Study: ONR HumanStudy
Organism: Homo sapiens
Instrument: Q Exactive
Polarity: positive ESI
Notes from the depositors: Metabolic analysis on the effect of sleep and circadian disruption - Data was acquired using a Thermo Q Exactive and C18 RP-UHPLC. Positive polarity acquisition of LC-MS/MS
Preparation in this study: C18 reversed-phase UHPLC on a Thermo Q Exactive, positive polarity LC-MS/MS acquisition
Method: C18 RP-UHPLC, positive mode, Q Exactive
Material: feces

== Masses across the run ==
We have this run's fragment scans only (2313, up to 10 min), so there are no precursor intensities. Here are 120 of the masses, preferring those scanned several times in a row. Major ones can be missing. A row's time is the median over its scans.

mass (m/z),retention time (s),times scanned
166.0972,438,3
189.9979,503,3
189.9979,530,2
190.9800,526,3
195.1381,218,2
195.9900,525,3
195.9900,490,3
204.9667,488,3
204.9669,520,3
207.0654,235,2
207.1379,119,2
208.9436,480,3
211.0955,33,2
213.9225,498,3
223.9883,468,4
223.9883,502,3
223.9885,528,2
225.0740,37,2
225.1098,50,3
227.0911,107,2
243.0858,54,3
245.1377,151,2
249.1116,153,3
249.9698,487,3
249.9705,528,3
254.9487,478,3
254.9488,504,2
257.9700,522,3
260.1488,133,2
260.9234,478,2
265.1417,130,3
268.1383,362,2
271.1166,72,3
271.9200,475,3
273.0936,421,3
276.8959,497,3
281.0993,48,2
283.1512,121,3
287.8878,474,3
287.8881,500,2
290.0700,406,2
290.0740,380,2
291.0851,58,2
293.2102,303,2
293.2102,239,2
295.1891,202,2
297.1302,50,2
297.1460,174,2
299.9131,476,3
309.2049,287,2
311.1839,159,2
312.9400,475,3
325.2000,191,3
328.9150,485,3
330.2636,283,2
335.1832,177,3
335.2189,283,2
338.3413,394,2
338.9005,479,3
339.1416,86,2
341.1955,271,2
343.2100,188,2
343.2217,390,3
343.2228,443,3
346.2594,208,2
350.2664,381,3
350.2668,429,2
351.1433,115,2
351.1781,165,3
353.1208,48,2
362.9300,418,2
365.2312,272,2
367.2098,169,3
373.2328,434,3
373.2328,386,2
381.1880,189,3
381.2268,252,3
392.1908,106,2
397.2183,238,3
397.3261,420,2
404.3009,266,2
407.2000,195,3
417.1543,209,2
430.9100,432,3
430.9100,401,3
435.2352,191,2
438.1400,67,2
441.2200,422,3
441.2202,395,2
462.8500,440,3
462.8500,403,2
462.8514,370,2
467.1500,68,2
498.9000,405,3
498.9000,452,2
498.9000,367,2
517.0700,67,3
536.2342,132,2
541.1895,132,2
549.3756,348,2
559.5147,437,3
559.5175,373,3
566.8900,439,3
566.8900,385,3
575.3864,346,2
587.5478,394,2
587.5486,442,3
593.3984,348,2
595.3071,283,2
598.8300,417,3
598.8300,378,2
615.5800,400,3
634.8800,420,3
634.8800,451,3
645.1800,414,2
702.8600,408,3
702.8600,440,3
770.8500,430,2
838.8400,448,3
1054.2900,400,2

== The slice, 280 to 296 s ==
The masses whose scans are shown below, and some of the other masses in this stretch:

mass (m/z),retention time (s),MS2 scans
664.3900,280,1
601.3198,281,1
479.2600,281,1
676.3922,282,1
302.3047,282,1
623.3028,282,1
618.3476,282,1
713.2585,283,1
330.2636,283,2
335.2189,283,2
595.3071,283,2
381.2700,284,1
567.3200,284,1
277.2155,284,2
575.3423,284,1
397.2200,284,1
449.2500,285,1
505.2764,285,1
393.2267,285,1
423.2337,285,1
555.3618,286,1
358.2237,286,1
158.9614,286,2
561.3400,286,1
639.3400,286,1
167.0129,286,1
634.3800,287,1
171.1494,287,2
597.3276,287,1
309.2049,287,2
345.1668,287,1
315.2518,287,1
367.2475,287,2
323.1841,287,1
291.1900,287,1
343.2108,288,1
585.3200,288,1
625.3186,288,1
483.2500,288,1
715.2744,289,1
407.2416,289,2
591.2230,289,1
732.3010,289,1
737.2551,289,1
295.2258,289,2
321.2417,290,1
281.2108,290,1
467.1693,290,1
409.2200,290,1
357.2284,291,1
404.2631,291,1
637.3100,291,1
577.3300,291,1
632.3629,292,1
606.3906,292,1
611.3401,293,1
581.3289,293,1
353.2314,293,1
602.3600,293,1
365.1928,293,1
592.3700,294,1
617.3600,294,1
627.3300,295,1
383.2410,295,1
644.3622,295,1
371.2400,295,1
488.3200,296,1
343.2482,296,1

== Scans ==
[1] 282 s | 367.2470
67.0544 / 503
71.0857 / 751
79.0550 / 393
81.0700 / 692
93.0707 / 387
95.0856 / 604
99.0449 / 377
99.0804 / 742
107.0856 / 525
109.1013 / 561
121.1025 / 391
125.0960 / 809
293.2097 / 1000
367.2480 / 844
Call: The ion is C21H35O5+. Estimated probability 0.96.
Peaks: 67.0544 C5H7+; 71.0857 C5H11+; 79.0550 C6H7+; 81.0700 C6H9+; 93.0707 C7H9+; 95.0856 C7H11+; 99.0449 C5H7O2+; 99.0804 C6H11O+; 107.0856 C8H11+; 109.1013 C8H13+; 293.2097 C18H29O3+ loss of C3H6O2; 367.2480 C21H35O5+ precursor

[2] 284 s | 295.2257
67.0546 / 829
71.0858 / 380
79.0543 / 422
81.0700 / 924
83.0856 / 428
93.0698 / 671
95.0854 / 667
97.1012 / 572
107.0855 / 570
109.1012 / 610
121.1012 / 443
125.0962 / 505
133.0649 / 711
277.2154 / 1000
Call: The ion is C18H31O3+. Estimated probability 1.00.
Peaks: 67.0546 C5H7+; 71.0858 C5H11+; 79.0543 C6H7+; 81.0700 C6H9+; 83.0856 C6H11+; 93.0698 C7H9+; 95.0854 C7H11+; 97.1012 C7H13+ loss of C11H18O3; 107.0855 C8H11+ loss of C10H20O3; 109.1012 C8H13+ loss of C10H18O3; 121.1012 C9H13+ loss of C9H18O3; 133.0649 C9H9O+; 277.2154 C18H29O2+ loss of H2O

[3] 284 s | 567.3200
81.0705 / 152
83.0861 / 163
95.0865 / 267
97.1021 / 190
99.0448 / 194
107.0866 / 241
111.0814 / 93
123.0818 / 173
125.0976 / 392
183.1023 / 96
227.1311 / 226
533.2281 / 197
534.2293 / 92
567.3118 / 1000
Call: Fragments with one fitting formula: 111.0814 C7H11O+, 107.0866 C8H11+, 99.0448 C5H7O2+, 97.1021 C7H13+, 95.0865 C7H11+, 83.0861 C6H11+, 81.0705 C6H9+.

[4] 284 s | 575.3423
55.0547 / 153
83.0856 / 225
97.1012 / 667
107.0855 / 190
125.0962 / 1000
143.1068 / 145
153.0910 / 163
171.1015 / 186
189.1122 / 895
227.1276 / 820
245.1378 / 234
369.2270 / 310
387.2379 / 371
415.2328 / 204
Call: Tentative composition C29H51O11+.
Peaks: 55.0547 C4H7+; 83.0856 C6H11+; 97.1012 C7H13+; 107.0855 C8H11+; 143.1068 C8H15O2+; 153.0910 C9H13O2+; 171.1015 C9H15O3+; 189.1122 C9H17O4+; 227.1276 C12H19O4+; 245.1378 C12H21O5+; 369.2270 C20H33O6+; 387.2379 C20H35O7+ loss of C9H16O4; 415.2328 C21H35O8+ loss of C8H16O3

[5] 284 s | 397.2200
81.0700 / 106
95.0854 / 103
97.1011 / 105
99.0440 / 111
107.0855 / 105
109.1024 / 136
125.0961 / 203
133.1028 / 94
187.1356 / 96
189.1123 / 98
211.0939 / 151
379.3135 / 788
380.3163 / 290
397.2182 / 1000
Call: Fragments with one fitting formula: 109.1024 C8H13+, 107.0855 C8H11+, 97.1011 C7H13+, 95.0854 C7H11+, 81.0700 C6H9+.

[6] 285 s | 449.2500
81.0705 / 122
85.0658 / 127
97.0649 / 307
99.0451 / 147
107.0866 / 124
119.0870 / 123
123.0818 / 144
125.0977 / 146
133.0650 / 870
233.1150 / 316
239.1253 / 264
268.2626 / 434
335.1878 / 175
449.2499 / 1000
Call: Fragments with one fitting formula: 107.0866 C8H11+, 99.0451 C5H7O2+, 85.0658 C5H9O+, 81.0705 C6H9+.

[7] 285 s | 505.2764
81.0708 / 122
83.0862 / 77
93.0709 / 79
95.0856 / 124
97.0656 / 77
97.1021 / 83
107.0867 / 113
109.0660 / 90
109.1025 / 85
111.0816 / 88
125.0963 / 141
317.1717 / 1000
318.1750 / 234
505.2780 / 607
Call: Likely formula C26H42O8 ([M+Na]+, ion C26H42NaO8+). This scan alone may not settle the call. Estimated probability 0.88.
Peaks: 81.0708 C6H9+; 83.0862 C6H11+; 93.0709 C7H9+; 95.0856 C7H11+; 97.0656 C6H9O+; 97.1021 C7H13+; 107.0867 C8H11+; 109.0660 C7H9O+; 111.0816 C7H11O+; 317.1717 C17H26NaO4+ loss of C9H16O4; 505.2780 C26H42NaO8+ precursor

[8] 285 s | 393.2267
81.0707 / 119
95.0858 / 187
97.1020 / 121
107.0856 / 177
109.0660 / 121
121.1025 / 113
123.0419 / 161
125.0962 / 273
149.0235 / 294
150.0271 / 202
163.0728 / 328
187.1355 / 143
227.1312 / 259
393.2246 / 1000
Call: Tentative composition C22H33O6+. Estimated probability 0.53.
Peaks: 81.0707 C6H9+; 95.0858 C7H11+; 97.1020 C7H13+; 107.0856 C8H11+; 109.0660 C7H9O+; 149.0235 C8H5O3+; 393.2246 C22H33O6+ precursor

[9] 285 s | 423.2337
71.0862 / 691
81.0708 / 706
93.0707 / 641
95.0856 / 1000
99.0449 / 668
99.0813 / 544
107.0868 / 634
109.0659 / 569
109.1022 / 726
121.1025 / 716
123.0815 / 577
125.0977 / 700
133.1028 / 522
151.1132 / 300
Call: Fragments with one fitting formula: 121.1025 C9H13+, 109.1022 C8H13+, 109.0659 C7H9O+, 107.0868 C8H11+, 99.0813 C6H11O+, 99.0449 C5H7O2+, 95.0856 C7H11+, 93.0707 C7H9+, 81.0708 C6H9+, 71.0862 C5H11+. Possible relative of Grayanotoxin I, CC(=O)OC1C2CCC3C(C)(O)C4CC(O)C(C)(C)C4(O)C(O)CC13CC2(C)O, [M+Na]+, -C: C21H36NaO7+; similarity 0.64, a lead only.

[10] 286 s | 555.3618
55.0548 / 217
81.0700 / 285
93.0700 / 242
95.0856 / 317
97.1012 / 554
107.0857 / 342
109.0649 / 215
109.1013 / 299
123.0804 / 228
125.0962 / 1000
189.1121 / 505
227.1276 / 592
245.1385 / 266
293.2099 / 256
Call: Fragments with one fitting formula: 109.1013 C8H13+, 107.0857 C8H11+, 97.1012 C7H13+, 95.0856 C7H11+, 93.0700 C7H9+, 81.0700 C6H9+, 55.0548 C4H7+.

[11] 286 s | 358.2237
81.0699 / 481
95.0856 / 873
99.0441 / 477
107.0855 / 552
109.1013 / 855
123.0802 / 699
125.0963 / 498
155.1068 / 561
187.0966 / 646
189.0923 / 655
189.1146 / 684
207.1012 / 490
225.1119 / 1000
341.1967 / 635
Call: Tentative composition C18H32NO6+. Estimated probability 0.65.
Peaks: 81.0699 C6H9+; 95.0856 C7H11+; 99.0441 C5H7O2+; 107.0855 C8H11+; 109.1013 C8H13+; 155.1068 C9H15O2+; 187.0966 C9H15O4+ loss of C9H17NO2; 189.0923 C12H13O2+; 225.1119 C12H17O4+ loss of C6H15NO2; 341.1967 C18H29O6+ loss of NH3

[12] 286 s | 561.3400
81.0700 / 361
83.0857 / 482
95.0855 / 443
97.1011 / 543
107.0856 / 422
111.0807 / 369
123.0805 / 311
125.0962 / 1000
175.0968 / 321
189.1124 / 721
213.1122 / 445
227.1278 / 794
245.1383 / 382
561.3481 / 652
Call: Fragments with one fitting formula: 107.0856 C8H11+, 97.1011 C7H13+, 95.0855 C7H11+, 83.0857 C6H11+, 81.0700 C6H9+. Ranked ion formulas (unconfirmed): C32H49O8+ 0.27.

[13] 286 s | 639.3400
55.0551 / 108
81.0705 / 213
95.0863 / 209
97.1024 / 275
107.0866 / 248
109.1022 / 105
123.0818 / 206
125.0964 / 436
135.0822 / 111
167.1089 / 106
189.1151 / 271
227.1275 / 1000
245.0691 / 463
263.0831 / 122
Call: Fragments with one fitting formula: 109.1022 C8H13+, 107.0866 C8H11+, 97.1024 C7H13+, 95.0863 C7H11+, 81.0705 C6H9+, 55.0551 C4H7+.

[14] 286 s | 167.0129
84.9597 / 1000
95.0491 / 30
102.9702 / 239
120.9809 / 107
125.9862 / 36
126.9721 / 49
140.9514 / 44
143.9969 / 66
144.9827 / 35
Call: Likely inorganic or metal-containing ion. Estimated probability 0.80.

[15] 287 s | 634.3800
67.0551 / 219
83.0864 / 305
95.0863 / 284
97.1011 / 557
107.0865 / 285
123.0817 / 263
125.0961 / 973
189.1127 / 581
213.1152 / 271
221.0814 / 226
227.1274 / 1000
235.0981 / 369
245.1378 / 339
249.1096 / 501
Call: The ion is C31H56NO12+. Estimated probability 0.93.
Peaks: 67.0551 C5H7+; 83.0864 C6H11+; 95.0863 C7H11+; 97.1011 C7H13+; 107.0865 C8H11+; 189.1127 C9H17O4+; 221.0814 C12H13O4+; 227.1274 C12H19O4+; 235.0981 C13H15O4+; 245.1378 C12H21O5+

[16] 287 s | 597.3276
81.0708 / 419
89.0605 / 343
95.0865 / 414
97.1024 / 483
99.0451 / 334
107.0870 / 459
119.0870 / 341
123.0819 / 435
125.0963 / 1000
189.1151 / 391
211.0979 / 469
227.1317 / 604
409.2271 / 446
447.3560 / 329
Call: Tentative composition C29H50NaO11+. This scan alone may not settle the call. Estimated probability 0.71.
Peaks: 81.0708 C6H9+; 89.0605 C4H9O2+; 95.0865 C7H11+; 97.1024 C7H13+; 99.0451 C5H7O2+; 211.0979 C11H15O4+

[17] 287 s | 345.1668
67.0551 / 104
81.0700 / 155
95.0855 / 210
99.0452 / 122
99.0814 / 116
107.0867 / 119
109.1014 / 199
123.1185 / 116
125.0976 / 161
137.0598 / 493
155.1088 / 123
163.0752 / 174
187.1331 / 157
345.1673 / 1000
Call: Likely formula C18H26O5 ([M+Na]+, ion C18H26NaO5+). Another ion of the same compound would help confirm this. Estimated probability 0.89.
Peaks: 67.0551 C5H7+; 81.0700 C6H9+; 95.0855 C7H11+; 99.0452 C5H7O2+; 99.0814 C6H11O+; 107.0867 C8H11+; 109.1014 C8H13+; 137.0598 C8H9O2+; 163.0752 C10H11O2+ loss of C8H15NaO3; 187.1331 C10H19O3+ loss of C8H7NaO2; 345.1673 C18H26NaO5+ precursor

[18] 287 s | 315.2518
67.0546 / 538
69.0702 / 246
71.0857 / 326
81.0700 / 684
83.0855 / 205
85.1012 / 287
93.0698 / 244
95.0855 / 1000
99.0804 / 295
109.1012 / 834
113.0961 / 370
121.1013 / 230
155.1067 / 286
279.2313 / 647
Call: Tentatively the lipid FA 18:1;O2 (C18H34O4, [M+H]+). Estimated probability 0.52.
Peaks: 67.0546 C5H7+; 69.0702 C5H9+; 71.0857 C5H11+; 81.0700 C6H9+; 83.0855 C6H11+; 85.1012 C6H13+; 93.0698 C7H9+; 95.0855 C7H11+; 99.0804 C6H11O+; 109.1012 C8H13+; 113.0961 C7H13O+; 121.1013 C9H13+; 155.1067 C9H15O2+ loss of C9H20O2; 279.2313 C18H31O2+ loss of 2 H2O

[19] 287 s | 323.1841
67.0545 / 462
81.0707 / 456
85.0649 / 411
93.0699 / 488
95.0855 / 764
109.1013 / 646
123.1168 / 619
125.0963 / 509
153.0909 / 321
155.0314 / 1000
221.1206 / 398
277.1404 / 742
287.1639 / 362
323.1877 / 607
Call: Comes out with scan 17, and together they fit one molecule, C18H26O5, as [M+Na]+ there and [M+H]+ here. So this ion is probably C18H27O5+.
Peaks: 67.0545 C5H7+; 81.0707 C6H9+; 85.0649 C5H9O+; 93.0699 C7H9+; 95.0855 C7H11+; 109.1013 C8H13+; 123.1168 C9H15+; 153.0909 C9H13O2+ loss of C9H14O3; 287.1639 C18H23O3+ loss of 2 H2O; 323.1877 C18H27O5+ precursor

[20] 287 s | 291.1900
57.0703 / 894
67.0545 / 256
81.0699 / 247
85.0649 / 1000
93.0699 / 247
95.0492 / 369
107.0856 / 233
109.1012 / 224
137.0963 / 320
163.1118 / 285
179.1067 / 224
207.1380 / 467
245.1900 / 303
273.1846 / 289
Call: Fragments with one fitting formula: 109.1012 C8H13+, 107.0856 C8H11+, 93.0699 C7H9+, 81.0699 C6H9+, 67.0545 C5H7+, 57.0703 C4H9+. Ranked ion formulas (unconfirmed): C13H27N2O5+ 0.15.

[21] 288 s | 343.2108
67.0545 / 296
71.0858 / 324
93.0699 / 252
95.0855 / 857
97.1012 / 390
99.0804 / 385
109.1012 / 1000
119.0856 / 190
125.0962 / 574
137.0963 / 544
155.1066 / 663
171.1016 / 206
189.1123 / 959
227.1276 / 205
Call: The ion is C18H31O6+. Estimated probability 0.96.
Peaks: 67.0545 C5H7+; 71.0858 C5H11+; 93.0699 C7H9+; 95.0855 C7H11+; 97.1012 C7H13+; 99.0804 C6H11O+; 109.1012 C8H13+; 119.0856 C9H11+; 137.0963 C9H13O+; 155.1066 C9H15O2+ loss of C9H16O4; 171.1016 C9H15O3+ loss of C9H16O3; 189.1123 C9H17O4+ loss of C9H14O2; 227.1276 C12H19O4+ loss of C6H12O2

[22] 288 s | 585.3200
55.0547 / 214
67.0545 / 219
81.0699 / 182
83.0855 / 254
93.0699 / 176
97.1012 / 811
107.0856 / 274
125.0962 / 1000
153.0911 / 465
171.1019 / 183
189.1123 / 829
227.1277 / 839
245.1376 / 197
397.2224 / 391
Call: Fragments with one fitting formula: 107.0856 C8H11+, 97.1012 C7H13+, 93.0699 C7H9+, 83.0855 C6H11+, 81.0699 C6H9+, 67.0545 C5H7+, 55.0547 C4H7+. Ranked ion formulas (unconfirmed): C30H50O9P+ 0.19.

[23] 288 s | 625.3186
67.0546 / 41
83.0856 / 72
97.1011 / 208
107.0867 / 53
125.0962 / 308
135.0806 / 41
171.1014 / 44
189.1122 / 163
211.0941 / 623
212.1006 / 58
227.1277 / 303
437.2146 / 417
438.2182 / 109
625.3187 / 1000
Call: Tentative composition C30H50NaO12+.
Peaks: 67.0546 C5H7+; 83.0856 C6H11+; 97.1011 C7H13+; 107.0867 C8H11+; 135.0806 C9H11O+; 171.1014 C9H15O3+; 189.1122 C9H17O4+; 211.0941 C9H16NaO4+; 227.1277 C12H19O4+; 625.3187 C30H50NaO12+ precursor

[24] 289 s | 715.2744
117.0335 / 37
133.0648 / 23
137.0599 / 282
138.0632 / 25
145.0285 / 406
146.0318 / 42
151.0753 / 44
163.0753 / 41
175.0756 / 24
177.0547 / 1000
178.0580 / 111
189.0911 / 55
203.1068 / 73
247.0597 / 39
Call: Tentative composition C40H43O12+. Estimated probability 0.88.
Peaks: 137.0599 C8H9O2+; 145.0285 C9H5O2+; 151.0753 C9H11O2+; 163.0753 C10H11O2+; 177.0547 C10H9O3+; 189.0911 C12H13O2+; 203.1068 C13H15O2+

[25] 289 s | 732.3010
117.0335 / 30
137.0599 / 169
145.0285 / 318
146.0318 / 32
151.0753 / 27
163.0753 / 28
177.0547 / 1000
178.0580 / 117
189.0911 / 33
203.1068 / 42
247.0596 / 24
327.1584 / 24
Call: Tentatively COc1cc(C=CC(=O)OCC(Cc2ccc(O)c(OC)c2)C(COC(=O)C=Cc2ccc(O)c(OC)c2)Cc2ccc(O)c(OC)c2)ccc1O (C40H42O12, [M+NH4]+). Estimated probability 0.65.
Possible structures for C40H42O12 [M+NH4]+ (probability): COc1cc(C=CC(=O)OCC(Cc2ccc(O)c(OC)c2)C(COC(=O)C=Cc2ccc(O)c(OC)c2)Cc2ccc(O)c(OC)c2)ccc1O, p=65%; COc1ccc(C=CC(=O)OCC(Cc2ccc(O)c(OC)c2)C(COC(=O)C=Cc2ccc(O)c(OC)c2)Cc2ccc(O)c(OC)c2)cc1O, p=7%; something else, p=28%
Peaks: 137.0599 C8H9O2+; 145.0285 C9H5O2+; 177.0547 C10H9O3+; 203.1068 C13H15O2+

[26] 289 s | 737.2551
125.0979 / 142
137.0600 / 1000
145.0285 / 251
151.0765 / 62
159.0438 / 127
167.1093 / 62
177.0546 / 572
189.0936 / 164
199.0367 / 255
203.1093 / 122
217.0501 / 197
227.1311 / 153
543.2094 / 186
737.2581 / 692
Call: Comes out with scan 25, and together they fit one molecule, C40H42O12, as [M+NH4]+ there and [M+Na]+ here. [M+Na]+ of C40H42O12; a weak lead is COc1cc(C=CC(=O)OCC(Cc2ccc(O)c(OC)c2)C(COC(=O)C=Cc2ccc(O)c(OC)c2)Cc2ccc(O)c(OC)c2)ccc1O or something close to it. Estimated probability 0.51.
Possible structures for C40H42O12 [M+Na]+ (probability): COc1cc(C=CC(=O)OCC(Cc2ccc(O)c(OC)c2)C(COC(=O)C=Cc2ccc(O)c(OC)c2)Cc2ccc(O)c(OC)c2)ccc1O, p=32%; something else, p=68%
Peaks: 137.0600 C8H9O2+; 145.0285 C9H5O2+; 151.0765 C9H11O2+; 159.0438 C10H7O2+; 177.0546 C10H9O3+; 199.0367 C10H8NaO3+; 217.0501 C12H9O4+; 737.2581 C40H42NaO12+ precursor

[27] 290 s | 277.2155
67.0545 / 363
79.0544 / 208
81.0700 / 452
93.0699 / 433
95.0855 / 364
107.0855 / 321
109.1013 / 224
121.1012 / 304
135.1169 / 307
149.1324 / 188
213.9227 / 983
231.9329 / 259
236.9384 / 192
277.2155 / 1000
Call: The ion is C18H29O2+. Estimated probability 0.90.
Peaks: 67.0545 C5H7+; 79.0544 C6H7+ loss of C12H22O2; 81.0700 C6H9+ loss of C12H20O2; 93.0699 C7H9+ loss of C11H20O2; 95.0855 C7H11+ loss of C11H18O2; 107.0855 C8H11+ loss of C10H18O2; 109.1013 C8H13+ loss of C10H16O2; 121.1012 C9H13+ loss of C9H16O2; 135.1169 C10H15+ loss of C8H14O2; 149.1324 C11H17+ loss of C7H12O2; 277.2155 C18H29O2+ precursor

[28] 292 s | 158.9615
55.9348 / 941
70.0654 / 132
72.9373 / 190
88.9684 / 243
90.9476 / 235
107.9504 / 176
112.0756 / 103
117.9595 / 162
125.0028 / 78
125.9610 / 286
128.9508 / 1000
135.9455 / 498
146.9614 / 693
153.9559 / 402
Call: Likely salt cluster ion. Estimated probability 0.80.

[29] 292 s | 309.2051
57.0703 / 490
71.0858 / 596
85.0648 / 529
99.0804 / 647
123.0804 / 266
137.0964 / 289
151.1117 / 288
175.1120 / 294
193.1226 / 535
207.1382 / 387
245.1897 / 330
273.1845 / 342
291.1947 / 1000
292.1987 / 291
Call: Tentatively the lipid FA 18:4;O2 (C18H28O4, [M+H]+). Estimated probability 0.67.
Peaks: 57.0703 C4H9+; 71.0858 C5H11+; 85.0648 C5H9O+; 99.0804 C6H11O+; 137.0964 C9H13O+ loss of C9H16O3; 151.1117 C10H15O+ loss of C8H14O3; 175.1120 C12H15O+ loss of C6H14O3; 193.1226 C12H17O2+ loss of C6H12O2; 207.1382 C13H19O2+ loss of C5H10O2; 245.1897 C17H25O+ loss of CH2O2 + H2O; 273.1845 C18H25O2+ loss of 2 H2O; 291.1947 C18H27O3+ loss of H2O

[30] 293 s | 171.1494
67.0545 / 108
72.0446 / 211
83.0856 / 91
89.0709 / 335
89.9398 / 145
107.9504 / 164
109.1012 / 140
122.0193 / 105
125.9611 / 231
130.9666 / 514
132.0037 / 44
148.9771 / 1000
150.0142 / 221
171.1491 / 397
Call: Tentative composition C9H19N2O+. Some main peaks are unassigned, so the spectrum may be mixed.

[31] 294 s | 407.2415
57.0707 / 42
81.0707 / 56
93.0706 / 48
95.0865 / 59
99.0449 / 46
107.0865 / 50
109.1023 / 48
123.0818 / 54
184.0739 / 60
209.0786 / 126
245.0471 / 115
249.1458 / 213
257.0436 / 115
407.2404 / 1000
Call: Likely formula C21H36O6 ([M+Na]+, ion C21H36NaO6+). Estimated probability 0.93.
Peaks: 57.0707 C4H9+; 81.0707 C6H9+; 93.0706 C7H9+; 95.0865 C7H11+; 99.0449 C5H7O2+; 107.0865 C8H11+; 109.1023 C8H13+; 209.0786 C9H14NaO4+ loss of C12H22O2; 249.1458 C13H22NaO3+ loss of C8H14O3; 407.2404 C21H36NaO6+ precursor

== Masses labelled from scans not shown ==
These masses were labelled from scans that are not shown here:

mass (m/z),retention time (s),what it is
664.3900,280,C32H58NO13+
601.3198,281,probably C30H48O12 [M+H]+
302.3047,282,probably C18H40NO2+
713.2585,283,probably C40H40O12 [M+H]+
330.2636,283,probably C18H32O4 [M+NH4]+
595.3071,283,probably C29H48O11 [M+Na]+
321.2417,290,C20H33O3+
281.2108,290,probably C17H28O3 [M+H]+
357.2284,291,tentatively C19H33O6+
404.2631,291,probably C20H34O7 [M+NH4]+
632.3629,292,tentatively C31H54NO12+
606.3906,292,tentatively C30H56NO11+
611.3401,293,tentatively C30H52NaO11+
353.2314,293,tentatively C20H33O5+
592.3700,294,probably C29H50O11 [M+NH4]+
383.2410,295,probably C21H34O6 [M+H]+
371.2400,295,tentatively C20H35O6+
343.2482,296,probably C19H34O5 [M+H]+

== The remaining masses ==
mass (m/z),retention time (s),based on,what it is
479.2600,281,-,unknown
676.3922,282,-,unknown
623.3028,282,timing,probably [M+Na]+ of the molecule that gives 601.3198 (C30H48O12)
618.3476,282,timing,probably [M+NH4]+ of the molecule that gives 601.3198 (C30H48O12)
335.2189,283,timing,probably [M+Na]+ of the molecule that gives 330.2636 (C18H32O4)
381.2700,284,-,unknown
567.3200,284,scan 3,unknown
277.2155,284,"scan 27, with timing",probably [M+H-2H2O]+ of the molecule that gives 330.2636 (C18H32O4)
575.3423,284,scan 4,tentatively C29H51O11+
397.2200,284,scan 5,unknown
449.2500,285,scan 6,unknown
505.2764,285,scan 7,probably C26H42O8 [M+Na]+
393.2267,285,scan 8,tentatively C22H33O6+
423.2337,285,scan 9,unknown
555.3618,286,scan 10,unknown
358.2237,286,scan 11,tentatively C18H32NO6+
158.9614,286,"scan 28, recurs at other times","probably a salt cluster ion (perhaps background, or a peak's tail)"
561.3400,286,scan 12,unknown
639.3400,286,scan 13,unknown
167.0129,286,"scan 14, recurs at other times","probably an inorganic or metal-containing ion (perhaps background, or a peak's tail)"
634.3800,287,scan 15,C31H56NO12+
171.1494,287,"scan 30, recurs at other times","tentatively C9H19N2O+ (the spectrum may be mixed) (perhaps background, or a peak's tail)"
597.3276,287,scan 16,tentatively C29H50NaO11+
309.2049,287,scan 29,"tentatively FA 18:4;O2, C18H28O4 [M+H]+"
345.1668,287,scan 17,probably C18H26O5 [M+Na]+
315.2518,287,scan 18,"tentatively FA 18:1;O2, C18H34O4 [M+H]+"
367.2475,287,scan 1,C21H35O5+
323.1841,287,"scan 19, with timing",probably [M+H]+ of the molecule that gives 345.1668 (C18H26O5)
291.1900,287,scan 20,unknown
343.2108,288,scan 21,C18H31O6+
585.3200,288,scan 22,unknown
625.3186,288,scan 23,tentatively C30H50NaO12+
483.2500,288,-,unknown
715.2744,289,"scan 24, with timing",probably [M+H]+ of the molecule that gives 732.3010 (C40H42O12)
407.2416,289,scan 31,probably C21H36O6 [M+Na]+
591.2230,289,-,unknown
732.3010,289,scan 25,"tentatively COc1cc(C=CC(=O)OCC(Cc2ccc(O)c(OC)c2)C(COC(=O)C=Cc2ccc(O)c(OC)c2)Cc2ccc(O)c(OC)c2)ccc1O, C40H42O12 [M+NH4]+"
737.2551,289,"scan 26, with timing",probably [M+Na]+ of the molecule that gives 732.3010 (C40H42O12)
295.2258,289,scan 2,C18H31O3+
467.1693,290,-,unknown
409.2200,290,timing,probably [M+Na]+ of the molecule that gives 404.2631 (C20H34O7)
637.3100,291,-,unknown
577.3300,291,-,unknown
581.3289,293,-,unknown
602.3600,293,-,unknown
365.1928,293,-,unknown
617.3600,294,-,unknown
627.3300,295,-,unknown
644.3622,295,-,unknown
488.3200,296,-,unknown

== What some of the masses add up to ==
- At 281 s, 3 masses probably come from one molecule, C30H48O12: 601.3198 [M+H]+, 623.3028 [M+Na]+ and 618.3476 [M+NH4]+.
- At 283 s, 3 masses probably come from one molecule, C18H32O4: 330.2636 [M+NH4]+, 335.2189 [M+Na]+ and 277.2155 [M+H-2H2O]+.
- At 287 s, 2 masses probably come from one molecule, C18H26O5: 345.1668 [M+Na]+ and 323.1841 [M+H]+.
- At 289 s, 3 masses probably come from one molecule, tentatively COc1cc(C=CC(=O)OCC(Cc2ccc(O)c(OC)c2)C(COC(=O)C=Cc2ccc(O)c(OC)c2)Cc2ccc(O)c(OC)c2)ccc1O (C40H42O12): 732.3010 [M+NH4]+, 715.2744 [M+H]+ and 737.2551 [M+Na]+.
- At 291 s, 2 masses probably come from one molecule, C20H34O7: 404.2631 [M+NH4]+ and 409.2200 [M+Na]+.